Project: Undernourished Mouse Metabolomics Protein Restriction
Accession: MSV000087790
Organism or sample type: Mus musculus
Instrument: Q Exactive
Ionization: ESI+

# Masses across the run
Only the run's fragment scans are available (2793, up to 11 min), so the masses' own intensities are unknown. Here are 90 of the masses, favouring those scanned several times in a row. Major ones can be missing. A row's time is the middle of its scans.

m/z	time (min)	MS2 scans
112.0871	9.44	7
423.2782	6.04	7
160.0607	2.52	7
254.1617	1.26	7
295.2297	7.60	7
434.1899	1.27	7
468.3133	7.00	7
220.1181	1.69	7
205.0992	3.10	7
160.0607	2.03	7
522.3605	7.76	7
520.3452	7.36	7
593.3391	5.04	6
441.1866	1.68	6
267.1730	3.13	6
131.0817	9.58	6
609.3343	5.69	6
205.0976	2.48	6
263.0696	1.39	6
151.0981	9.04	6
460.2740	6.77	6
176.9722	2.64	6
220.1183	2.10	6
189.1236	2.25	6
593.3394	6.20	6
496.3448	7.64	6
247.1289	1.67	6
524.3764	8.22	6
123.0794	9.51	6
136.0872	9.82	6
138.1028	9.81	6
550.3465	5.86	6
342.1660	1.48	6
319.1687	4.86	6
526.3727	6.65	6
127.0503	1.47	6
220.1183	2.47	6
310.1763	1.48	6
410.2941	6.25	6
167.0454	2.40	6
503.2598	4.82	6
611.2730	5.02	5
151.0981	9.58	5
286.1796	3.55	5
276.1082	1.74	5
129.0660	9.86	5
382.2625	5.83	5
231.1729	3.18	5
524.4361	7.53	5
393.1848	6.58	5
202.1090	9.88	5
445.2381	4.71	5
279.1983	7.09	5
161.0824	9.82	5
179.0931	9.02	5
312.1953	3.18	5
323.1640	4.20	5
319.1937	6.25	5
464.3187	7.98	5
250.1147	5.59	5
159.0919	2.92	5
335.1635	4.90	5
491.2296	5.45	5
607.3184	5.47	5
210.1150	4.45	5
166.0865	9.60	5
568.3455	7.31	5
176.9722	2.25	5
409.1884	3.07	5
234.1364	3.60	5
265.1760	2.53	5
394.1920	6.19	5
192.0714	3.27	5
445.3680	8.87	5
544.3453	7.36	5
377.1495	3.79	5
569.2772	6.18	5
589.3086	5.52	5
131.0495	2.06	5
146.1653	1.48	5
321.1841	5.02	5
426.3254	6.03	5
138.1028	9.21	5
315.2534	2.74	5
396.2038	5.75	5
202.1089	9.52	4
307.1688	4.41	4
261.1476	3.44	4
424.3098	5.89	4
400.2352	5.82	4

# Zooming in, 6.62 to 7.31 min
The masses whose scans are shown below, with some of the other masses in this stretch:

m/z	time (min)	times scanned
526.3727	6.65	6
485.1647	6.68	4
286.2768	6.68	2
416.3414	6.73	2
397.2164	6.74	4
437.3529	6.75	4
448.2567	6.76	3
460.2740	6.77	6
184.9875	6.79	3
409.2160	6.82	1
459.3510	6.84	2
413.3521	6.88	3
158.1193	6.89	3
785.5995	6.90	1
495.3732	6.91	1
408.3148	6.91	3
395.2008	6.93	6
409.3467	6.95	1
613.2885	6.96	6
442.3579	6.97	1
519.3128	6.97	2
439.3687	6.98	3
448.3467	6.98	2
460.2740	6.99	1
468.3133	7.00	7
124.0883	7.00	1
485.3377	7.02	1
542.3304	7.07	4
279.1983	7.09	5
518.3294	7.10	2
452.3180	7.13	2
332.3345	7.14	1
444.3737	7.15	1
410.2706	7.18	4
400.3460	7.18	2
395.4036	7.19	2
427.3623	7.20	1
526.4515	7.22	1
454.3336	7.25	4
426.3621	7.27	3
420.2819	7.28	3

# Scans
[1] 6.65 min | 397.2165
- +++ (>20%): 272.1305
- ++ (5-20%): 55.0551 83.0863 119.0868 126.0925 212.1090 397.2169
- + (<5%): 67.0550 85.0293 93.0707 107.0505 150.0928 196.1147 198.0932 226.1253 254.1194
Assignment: Composition C23H29N2O4+; not identified further. Estimated probability 0.98.
Peak formulas, by exact mass: 55.0551 = C4H7+ | 83.0863 = C6H11+ | 85.0293 = C4H5O2+ | 119.0868 = C9H11+ | 126.0925 = C7H12NO+ | 196.1147 = C14H14N+ | 198.0932 = C13H12NO+ | 212.1090 = C14H14NO+ | 272.1305 = C16H18NO3+ | 397.2169 = C23H29N2O4+ (precursor)

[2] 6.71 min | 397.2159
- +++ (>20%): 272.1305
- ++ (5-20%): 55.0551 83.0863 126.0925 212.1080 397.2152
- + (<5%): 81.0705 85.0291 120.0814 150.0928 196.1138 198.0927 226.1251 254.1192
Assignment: Composition C23H29N2O4+; not identified further. Estimated probability 0.98.
Peak formulas, by exact mass: 55.0551 = C4H7+ | 83.0863 = C6H11+ | 126.0925 = C7H12NO+ | 212.1080 = C14H14NO+ | 272.1305 = C16H18NO3+ | 397.2152 = C23H29N2O4+ (precursor)

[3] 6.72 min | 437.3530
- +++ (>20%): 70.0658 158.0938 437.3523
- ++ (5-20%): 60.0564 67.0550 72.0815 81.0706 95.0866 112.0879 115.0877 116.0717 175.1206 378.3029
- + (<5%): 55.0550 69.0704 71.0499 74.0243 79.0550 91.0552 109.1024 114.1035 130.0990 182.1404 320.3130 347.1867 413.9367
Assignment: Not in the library, but it fragments like FA 19:2 amide of arginine offset by -14.0157 = -CH2. So [M+H]+ of C24H44N4O3. Probably one CH2 fewer (demethylated form or lower homolog); the site is not known.
Peak formulas, by exact mass: 55.0550 = C4H7+ | 67.0550 = C5H7+ | 69.0704 = C5H9+ | 70.0658 = C4H8N+ | 71.0499 = C4H7O+ | 72.0815 = C4H10N+ | 74.0243 = C2H4NO2+ | 79.0550 = C6H7+ | 81.0706 = C6H9+ | 91.0552 = C7H7+ | 95.0866 = C7H11+ | 109.1024 = C8H13+ | 112.0879 = C5H10N3+ | 114.1035 = C5H12N3+ | 115.0877 = C5H11N2O+ | 116.0717 = C5H10NO2+ | 130.0990 = C5H12N3O+ | 158.0938 = C6H12N3O2+ | 175.1206 = C6H15N4O2+ | 378.3029 = C23H40NO3+ (loss of CH5N3) | 437.3523 = C24H45N4O3+ (precursor)

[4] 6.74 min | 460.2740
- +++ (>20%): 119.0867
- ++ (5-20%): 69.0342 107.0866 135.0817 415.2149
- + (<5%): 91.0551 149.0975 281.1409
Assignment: Tentative composition C26H38NO6+. A better scan would help confirm this. Estimated probability 0.70.
Peak formulas, by exact mass: 69.0342 = C4H5O+ | 107.0866 = C8H11+ | 119.0867 = C9H11+ | 135.0817 = C9H11O+ | 415.2149 = C24H31O6+ (loss of C2H7N)

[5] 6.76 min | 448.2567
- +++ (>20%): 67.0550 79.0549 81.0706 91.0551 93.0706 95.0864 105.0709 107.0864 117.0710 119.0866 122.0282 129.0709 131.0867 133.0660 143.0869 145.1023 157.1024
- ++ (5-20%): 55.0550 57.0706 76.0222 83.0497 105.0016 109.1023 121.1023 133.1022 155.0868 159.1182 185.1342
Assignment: Tentative composition C25H38NO4S+. Estimated probability 0.53.
Peak formulas, by exact mass: 55.0550 = C4H7+ | 57.0706 = C4H9+ | 67.0550 = C5H7+ | 76.0222 = C2H6NS+ | 79.0549 = C6H7+ | 81.0706 = C6H9+ | 83.0497 = C5H7O+ | 91.0551 = C7H7+ | 93.0706 = C7H9+ | 95.0864 = C7H11+ | 105.0016 = C3H5O2S+ | 105.0709 = C8H9+ | 107.0864 = C8H11+ | 109.1023 = C8H13+ | 117.0710 = C9H9+ | 119.0866 = C9H11+ | 121.1023 = C9H13+ | 122.0282 = C3H8NO2S+ | 129.0709 = C10H9+ | 131.0867 = C10H11+ | 133.0660 = C9H9O+ | 133.1022 = C10H13+ | 143.0869 = C11H11+ | 145.1023 = C11H13+ | 155.0868 = C12H11+ | 157.1024 = C12H13+ | 159.1182 = C12H15+ | 185.1342 = C14H17+

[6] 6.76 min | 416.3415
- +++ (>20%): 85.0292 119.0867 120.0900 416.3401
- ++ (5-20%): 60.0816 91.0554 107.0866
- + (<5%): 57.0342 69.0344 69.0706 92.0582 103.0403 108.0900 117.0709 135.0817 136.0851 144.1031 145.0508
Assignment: Fragments are those of a acylcarnitine. Mass fits CAR 16:0;O, C23H45NO5, as [M+H]+.
Peak formulas, by exact mass: 60.0816 = C3H10N+ | 85.0292 = C4H5O2+ | 91.0554 = C7H7+ | 107.0866 = C8H11+ | 119.0867 = C9H11+ | 135.0817 = C9H11O+ | 416.3401 = C23H46NO5+ (precursor)

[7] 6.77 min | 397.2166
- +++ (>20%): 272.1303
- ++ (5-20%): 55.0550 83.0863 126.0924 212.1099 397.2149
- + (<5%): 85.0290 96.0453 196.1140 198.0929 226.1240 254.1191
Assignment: Composition C23H29N2O4+; not identified further. Estimated probability 0.98.
Peak formulas, by exact mass: 55.0550 = C4H7+ | 83.0863 = C6H11+ | 85.0290 = C4H5O2+ | 126.0924 = C7H12NO+ | 212.1099 = C14H14NO+ | 254.1191 = C16H16NO2+ | 272.1303 = C16H18NO3+ | 397.2149 = C23H29N2O4+ (precursor)

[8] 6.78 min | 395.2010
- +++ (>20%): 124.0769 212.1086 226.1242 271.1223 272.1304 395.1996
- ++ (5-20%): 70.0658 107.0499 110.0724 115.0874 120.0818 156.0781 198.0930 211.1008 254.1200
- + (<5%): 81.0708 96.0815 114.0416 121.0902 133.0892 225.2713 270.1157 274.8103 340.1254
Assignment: Ion C23H27N2O4+, likely [M+H]+ of C23H26N2O4; structure open. A better scan would help confirm this. Estimated probability 0.74.
Peak formulas, by exact mass: 70.0658 = C4H8N+ | 107.0499 = C7H7O+ | 115.0874 = C5H11N2O+ | 120.0818 = C8H10N+ | 124.0769 = C7H10NO+ | 198.0930 = C13H12NO+ | 212.1086 = C14H14NO+ | 226.1242 = C15H16NO+ | 254.1200 = C16H16NO2+ | 272.1304 = C16H18NO3+ | 395.1996 = C23H27N2O4+ (precursor)

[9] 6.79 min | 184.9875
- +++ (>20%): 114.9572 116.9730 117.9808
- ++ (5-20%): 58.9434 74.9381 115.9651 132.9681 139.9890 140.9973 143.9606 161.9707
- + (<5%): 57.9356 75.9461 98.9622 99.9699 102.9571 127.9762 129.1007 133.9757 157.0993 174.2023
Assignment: Reads as inorganic or metal-containing ion. Estimated probability 0.80.

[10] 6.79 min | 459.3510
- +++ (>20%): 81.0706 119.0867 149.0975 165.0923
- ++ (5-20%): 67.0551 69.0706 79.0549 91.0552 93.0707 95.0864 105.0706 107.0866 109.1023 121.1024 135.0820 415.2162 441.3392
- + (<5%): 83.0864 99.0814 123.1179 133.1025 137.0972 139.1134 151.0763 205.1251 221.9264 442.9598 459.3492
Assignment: Tentative composition C29H47O4+. Estimated probability 0.89.
Peak formulas, by exact mass: 67.0551 = C5H7+ | 69.0706 = C5H9+ | 79.0549 = C6H7+ | 81.0706 = C6H9+ | 91.0552 = C7H7+ | 93.0707 = C7H9+ | 95.0864 = C7H11+ | 99.0814 = C6H11O+ | 105.0706 = C8H9+ | 107.0866 = C8H11+ | 109.1023 = C8H13+ | 119.0867 = C9H11+ | 121.1024 = C9H13+ | 133.1025 = C10H13+ | 135.0820 = C9H11O+ | 149.0975 = C10H13O+ | 165.0923 = C10H13O2+ | 441.3392 = C29H45O3+ (loss of H2O) | 459.3492 = C29H47O4+ (precursor)

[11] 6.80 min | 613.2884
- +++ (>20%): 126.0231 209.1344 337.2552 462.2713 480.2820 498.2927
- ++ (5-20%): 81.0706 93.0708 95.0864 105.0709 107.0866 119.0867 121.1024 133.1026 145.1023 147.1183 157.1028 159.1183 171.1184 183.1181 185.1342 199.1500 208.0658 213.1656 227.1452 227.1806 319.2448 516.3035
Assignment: [M+NH4]+ of C26H45NO10S2; a weak lead is 3-Sulfocholyltaurine, CC(CCC(=O)NCCS(=O)(=O)O)C1CCC2C3C(O)CC4CC(OS(=O)(=O)O)CCC4(C)C3CC(O)C12C or something close to it. Estimated probability 0.52. Class: Steroids and steroid derivatives.
Ranked candidates for C26H45NO10S2 [M+NH4]+: 3-Sulfocholyltaurine, CC(CCC(=O)NCCS(=O)(=O)O)C1CCC2C3C(O)CC4CC(OS(=O)(=O)O)CCC4(C)C3CC(O)C12C, p=26% | CC(CCC(=O)NCCS(=O)(=O)O)C1CCC2C3C(OS(=O)(=O)O)CC4CC(O)CCC4(C)C3CC(O)C12C, p=16% | not listed, p=58%
Peak formulas, by exact mass: 81.0706 = C6H9+ | 93.0708 = C7H9+ | 95.0864 = C7H11+ | 105.0709 = C8H9+ | 107.0866 = C8H11+ | 119.0867 = C9H11+ | 121.1024 = C9H13+ | 126.0231 = C2H8NO3S+ | 133.1026 = C10H13+ | 145.1023 = C11H13+ | 147.1183 = C11H15+ | 157.1028 = C12H13+ | 159.1183 = C12H15+ | 171.1184 = C13H15+ | 183.1181 = C14H15+ | 185.1342 = C14H17+ | 199.1500 = C15H19+ | 208.0658 = C7H14NO4S+ | 213.1656 = C16H21+ | 227.1452 = C16H19O+ | 227.1806 = C17H23+ | 498.2927 = C23H48NO6S2+ | 516.3035 = C26H46NO7S+ (loss of H3NO3S)

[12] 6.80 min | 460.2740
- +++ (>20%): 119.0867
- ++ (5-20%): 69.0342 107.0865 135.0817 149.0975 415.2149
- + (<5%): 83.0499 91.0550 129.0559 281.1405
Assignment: Tentative composition C26H38NO6+. A better scan would help confirm this. Estimated probability 0.68.
Peak formulas, by exact mass: 69.0342 = C4H5O+ | 107.0865 = C8H11+ | 119.0867 = C9H11+ | 135.0817 = C9H11O+ | 149.0975 = C10H13O+ | 415.2149 = C24H31O6+ (loss of C2H7N)

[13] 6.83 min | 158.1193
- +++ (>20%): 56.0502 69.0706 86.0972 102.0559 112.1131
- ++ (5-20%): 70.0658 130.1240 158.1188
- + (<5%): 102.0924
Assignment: Ion C8H16NO2+, likely [M+H]+ of C8H15NO2; structure open. Estimated probability 0.87. Class: Carboxylic acids and derivatives.
Ranked candidates for C8H15NO2 [M+H]+: 2-(ethenylamino)-4-methylpentanoic acid, C=CNC(CC(C)C)C(=O)O, p=13% | 2-methyl-4-(2-methylpropyl)-1,3-oxazolidin-5-one, CC(C)CC1NC(C)OC1=O, p=4% | not listed, p=83%
Peak formulas, by exact mass: 56.0502 = C3H6N+ | 69.0706 = C5H9+ (loss of C3H7NO2) | 70.0658 = C4H8N+ (loss of C4H8O2) | 86.0972 = C5H12N+ (loss of C3H4O2) | 102.0559 = C4H8NO2+ (loss of C4H8) | 112.1131 = C7H14N+ (loss of CH2O2) | 130.1240 = C7H16NO+ (loss of CO) | 158.1188 = C8H16NO2+ (precursor)

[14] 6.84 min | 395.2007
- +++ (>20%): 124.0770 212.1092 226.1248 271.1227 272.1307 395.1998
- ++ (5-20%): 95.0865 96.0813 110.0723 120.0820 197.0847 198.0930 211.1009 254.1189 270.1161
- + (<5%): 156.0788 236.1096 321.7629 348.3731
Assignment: Ion C23H27N2O4+, likely [M+H]+ of C23H26N2O4; structure open. A better scan would help confirm this. Estimated probability 0.74.
Peak formulas, by exact mass: 95.0865 = C7H11+ | 96.0813 = C6H10N+ | 120.0820 = C8H10N+ | 124.0770 = C7H10NO+ | 198.0930 = C13H12NO+ | 212.1092 = C14H14NO+ | 226.1248 = C15H16NO+ | 236.1096 = C16H14NO+ | 254.1189 = C16H16NO2+ | 270.1161 = C16H16NO3+ | 272.1307 = C16H18NO3+ | 395.1998 = C23H27N2O4+ (precursor)

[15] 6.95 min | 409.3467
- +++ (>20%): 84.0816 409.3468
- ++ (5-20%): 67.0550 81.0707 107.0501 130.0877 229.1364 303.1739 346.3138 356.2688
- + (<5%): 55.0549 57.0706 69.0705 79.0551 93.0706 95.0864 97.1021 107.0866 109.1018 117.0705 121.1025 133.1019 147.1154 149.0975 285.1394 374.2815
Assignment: Level 3: related to FA 18:4 amide of lysine, with +H4 (+4.0313 Da). Formula C24H44N2O3, [M+H]+. The formula is firmer than the structure.
Peak formulas, by exact mass: 55.0549 = C4H7+ | 67.0550 = C5H7+ | 69.0705 = C5H9+ | 79.0551 = C6H7+ | 81.0707 = C6H9+ | 84.0816 = C5H10N+ | 93.0706 = C7H9+ | 95.0864 = C7H11+ | 97.1021 = C7H13+ | 107.0501 = C7H7O+ | 107.0866 = C8H11+ | 109.1018 = C8H13+ | 117.0705 = C9H9+ | 121.1025 = C9H13+ | 130.0877 = C6H12NO2+ | 133.1019 = C10H13+ | 147.1154 = C6H15N2O2+ | 346.3138 = C23H40NO+ (loss of CH5NO2) | 409.3468 = C24H45N2O3+ (precursor)

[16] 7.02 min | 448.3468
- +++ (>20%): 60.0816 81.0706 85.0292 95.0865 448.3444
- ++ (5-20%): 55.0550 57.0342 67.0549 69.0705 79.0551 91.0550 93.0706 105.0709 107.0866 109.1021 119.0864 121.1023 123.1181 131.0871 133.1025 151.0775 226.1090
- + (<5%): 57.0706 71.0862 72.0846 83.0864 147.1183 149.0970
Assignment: Composition C27H46NO4+; not identified further. Estimated probability 1.00. Class: Fatty Acyls.
Peak formulas, by exact mass: 55.0550 = C4H7+ | 57.0342 = C3H5O+ | 57.0706 = C4H9+ | 60.0816 = C3H10N+ | 67.0549 = C5H7+ | 69.0705 = C5H9+ | 71.0862 = C5H11+ | 79.0551 = C6H7+ | 81.0706 = C6H9+ | 85.0292 = C4H5O2+ | 91.0550 = C7H7+ | 93.0706 = C7H9+ | 95.0865 = C7H11+ | 105.0709 = C8H9+ | 107.0866 = C8H11+ | 109.1021 = C8H13+ | 119.0864 = C9H11+ | 121.1023 = C9H13+ | 123.1181 = C9H15+ | 131.0871 = C10H11+ | 133.1025 = C10H13+ | 147.1183 = C11H15+ | 149.0970 = C10H13O+ | 151.0775 = C9H11O2+ | 226.1090 = C11H16NO4+ | 448.3444 = C27H46NO4+ (precursor)

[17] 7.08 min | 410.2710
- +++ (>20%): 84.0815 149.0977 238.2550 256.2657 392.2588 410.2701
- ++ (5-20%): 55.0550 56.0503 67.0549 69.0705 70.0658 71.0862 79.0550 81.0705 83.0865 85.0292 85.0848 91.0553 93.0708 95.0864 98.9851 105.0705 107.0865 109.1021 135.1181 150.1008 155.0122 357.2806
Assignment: Tentative composition C19H41NO6P+. Estimated probability 0.69. Class: Glycerophospholipids.
Peak formulas, by exact mass: 55.0550 = C4H7+ | 56.0503 = C3H6N+ | 67.0549 = C5H7+ | 69.0705 = C5H9+ | 70.0658 = C4H8N+ | 71.0862 = C5H11+ | 79.0550 = C6H7+ | 81.0705 = C6H9+ | 83.0865 = C6H11+ | 84.0815 = C5H10N+ | 85.0292 = C4H5O2+ | 91.0553 = C7H7+ | 93.0708 = C7H9+ | 95.0864 = C7H11+ | 98.9851 = H4O4P+ | 105.0705 = C8H9+ | 107.0865 = C8H11+ | 109.1021 = C8H13+ | 135.1181 = C10H15+ | 149.0977 = C10H13O+ | 155.0122 = C3H8O5P+ | 238.2550 = C16H32N+ | 256.2657 = C16H34NO+ | 392.2588 = C19H39NO5P+ (loss of H2O) | 410.2701 = C19H41NO6P+ (precursor)

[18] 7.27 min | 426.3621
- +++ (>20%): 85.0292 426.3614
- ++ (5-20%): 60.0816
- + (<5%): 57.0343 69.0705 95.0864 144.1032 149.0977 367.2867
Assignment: CAR 18:1, C25H47NO4, [M+H]+; acylcarnitine by its class-specific fragments.
Peak formulas, by exact mass: 60.0816 = C3H10N+ | 85.0292 = C4H5O2+ | 426.3614 = C25H48NO4+ (precursor)

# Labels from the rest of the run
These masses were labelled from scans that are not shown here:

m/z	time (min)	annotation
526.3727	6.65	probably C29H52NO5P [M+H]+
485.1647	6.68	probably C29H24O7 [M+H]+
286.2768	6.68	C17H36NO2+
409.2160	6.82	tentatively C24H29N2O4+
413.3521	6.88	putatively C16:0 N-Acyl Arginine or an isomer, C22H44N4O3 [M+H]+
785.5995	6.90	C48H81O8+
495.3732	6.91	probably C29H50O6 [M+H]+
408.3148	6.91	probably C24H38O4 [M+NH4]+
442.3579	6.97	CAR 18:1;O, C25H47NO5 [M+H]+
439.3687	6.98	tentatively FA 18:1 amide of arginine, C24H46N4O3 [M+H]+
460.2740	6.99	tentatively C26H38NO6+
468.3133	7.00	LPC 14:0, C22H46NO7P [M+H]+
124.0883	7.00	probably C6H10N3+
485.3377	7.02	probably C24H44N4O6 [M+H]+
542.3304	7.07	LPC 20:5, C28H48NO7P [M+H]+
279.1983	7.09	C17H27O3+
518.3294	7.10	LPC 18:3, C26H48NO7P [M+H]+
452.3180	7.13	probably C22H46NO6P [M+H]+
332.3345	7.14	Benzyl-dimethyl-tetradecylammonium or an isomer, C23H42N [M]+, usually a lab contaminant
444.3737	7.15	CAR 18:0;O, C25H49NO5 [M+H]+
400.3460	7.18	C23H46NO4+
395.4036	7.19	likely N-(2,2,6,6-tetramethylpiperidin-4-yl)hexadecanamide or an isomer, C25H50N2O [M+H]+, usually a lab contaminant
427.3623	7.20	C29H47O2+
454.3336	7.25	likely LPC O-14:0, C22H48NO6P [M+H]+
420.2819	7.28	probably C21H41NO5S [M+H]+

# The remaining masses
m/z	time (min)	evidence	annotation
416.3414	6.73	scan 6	CAR 16:0;O, C23H45NO5 [M+H]+
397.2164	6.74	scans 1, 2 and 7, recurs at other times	C23H29N2O4+ (perhaps background, or a peak's tail)
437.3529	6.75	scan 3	probably C24H44N4O3 [M+H]+
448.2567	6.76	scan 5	tentatively C25H38NO4S+
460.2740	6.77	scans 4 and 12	tentatively C26H38NO6+
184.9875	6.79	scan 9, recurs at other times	probably an inorganic or metal-containing ion (perhaps background, or a peak's tail)
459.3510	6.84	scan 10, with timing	probably [M+H-2H2O]+ of the molecule that gives 495.3732 (C29H50O6)
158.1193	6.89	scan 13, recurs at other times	probably C8H15NO2 [M+H]+ (perhaps background, or a peak's tail)
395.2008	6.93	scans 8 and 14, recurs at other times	probably C23H26N2O4 [M+H]+ (perhaps background, or a peak's tail)
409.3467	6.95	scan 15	probably C24H44N2O3 [M+H]+
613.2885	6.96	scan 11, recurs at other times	tentatively 3-Sulfocholyltaurine or an isomer, C26H45NO10S2 [M+NH4]+ (perhaps background, or a peak's tail)
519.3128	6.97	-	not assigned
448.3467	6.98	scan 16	C27H46NO4+
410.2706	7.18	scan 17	tentatively C19H41NO6P+
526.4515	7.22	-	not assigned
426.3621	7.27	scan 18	CAR 18:1, C25H47NO4 [M+H]+

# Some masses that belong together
- At 6.91 min, 2 masses probably come from one molecule, C29H50O6: 495.3732 [M+H]+ and 459.3510 [M+H-2H2O]+.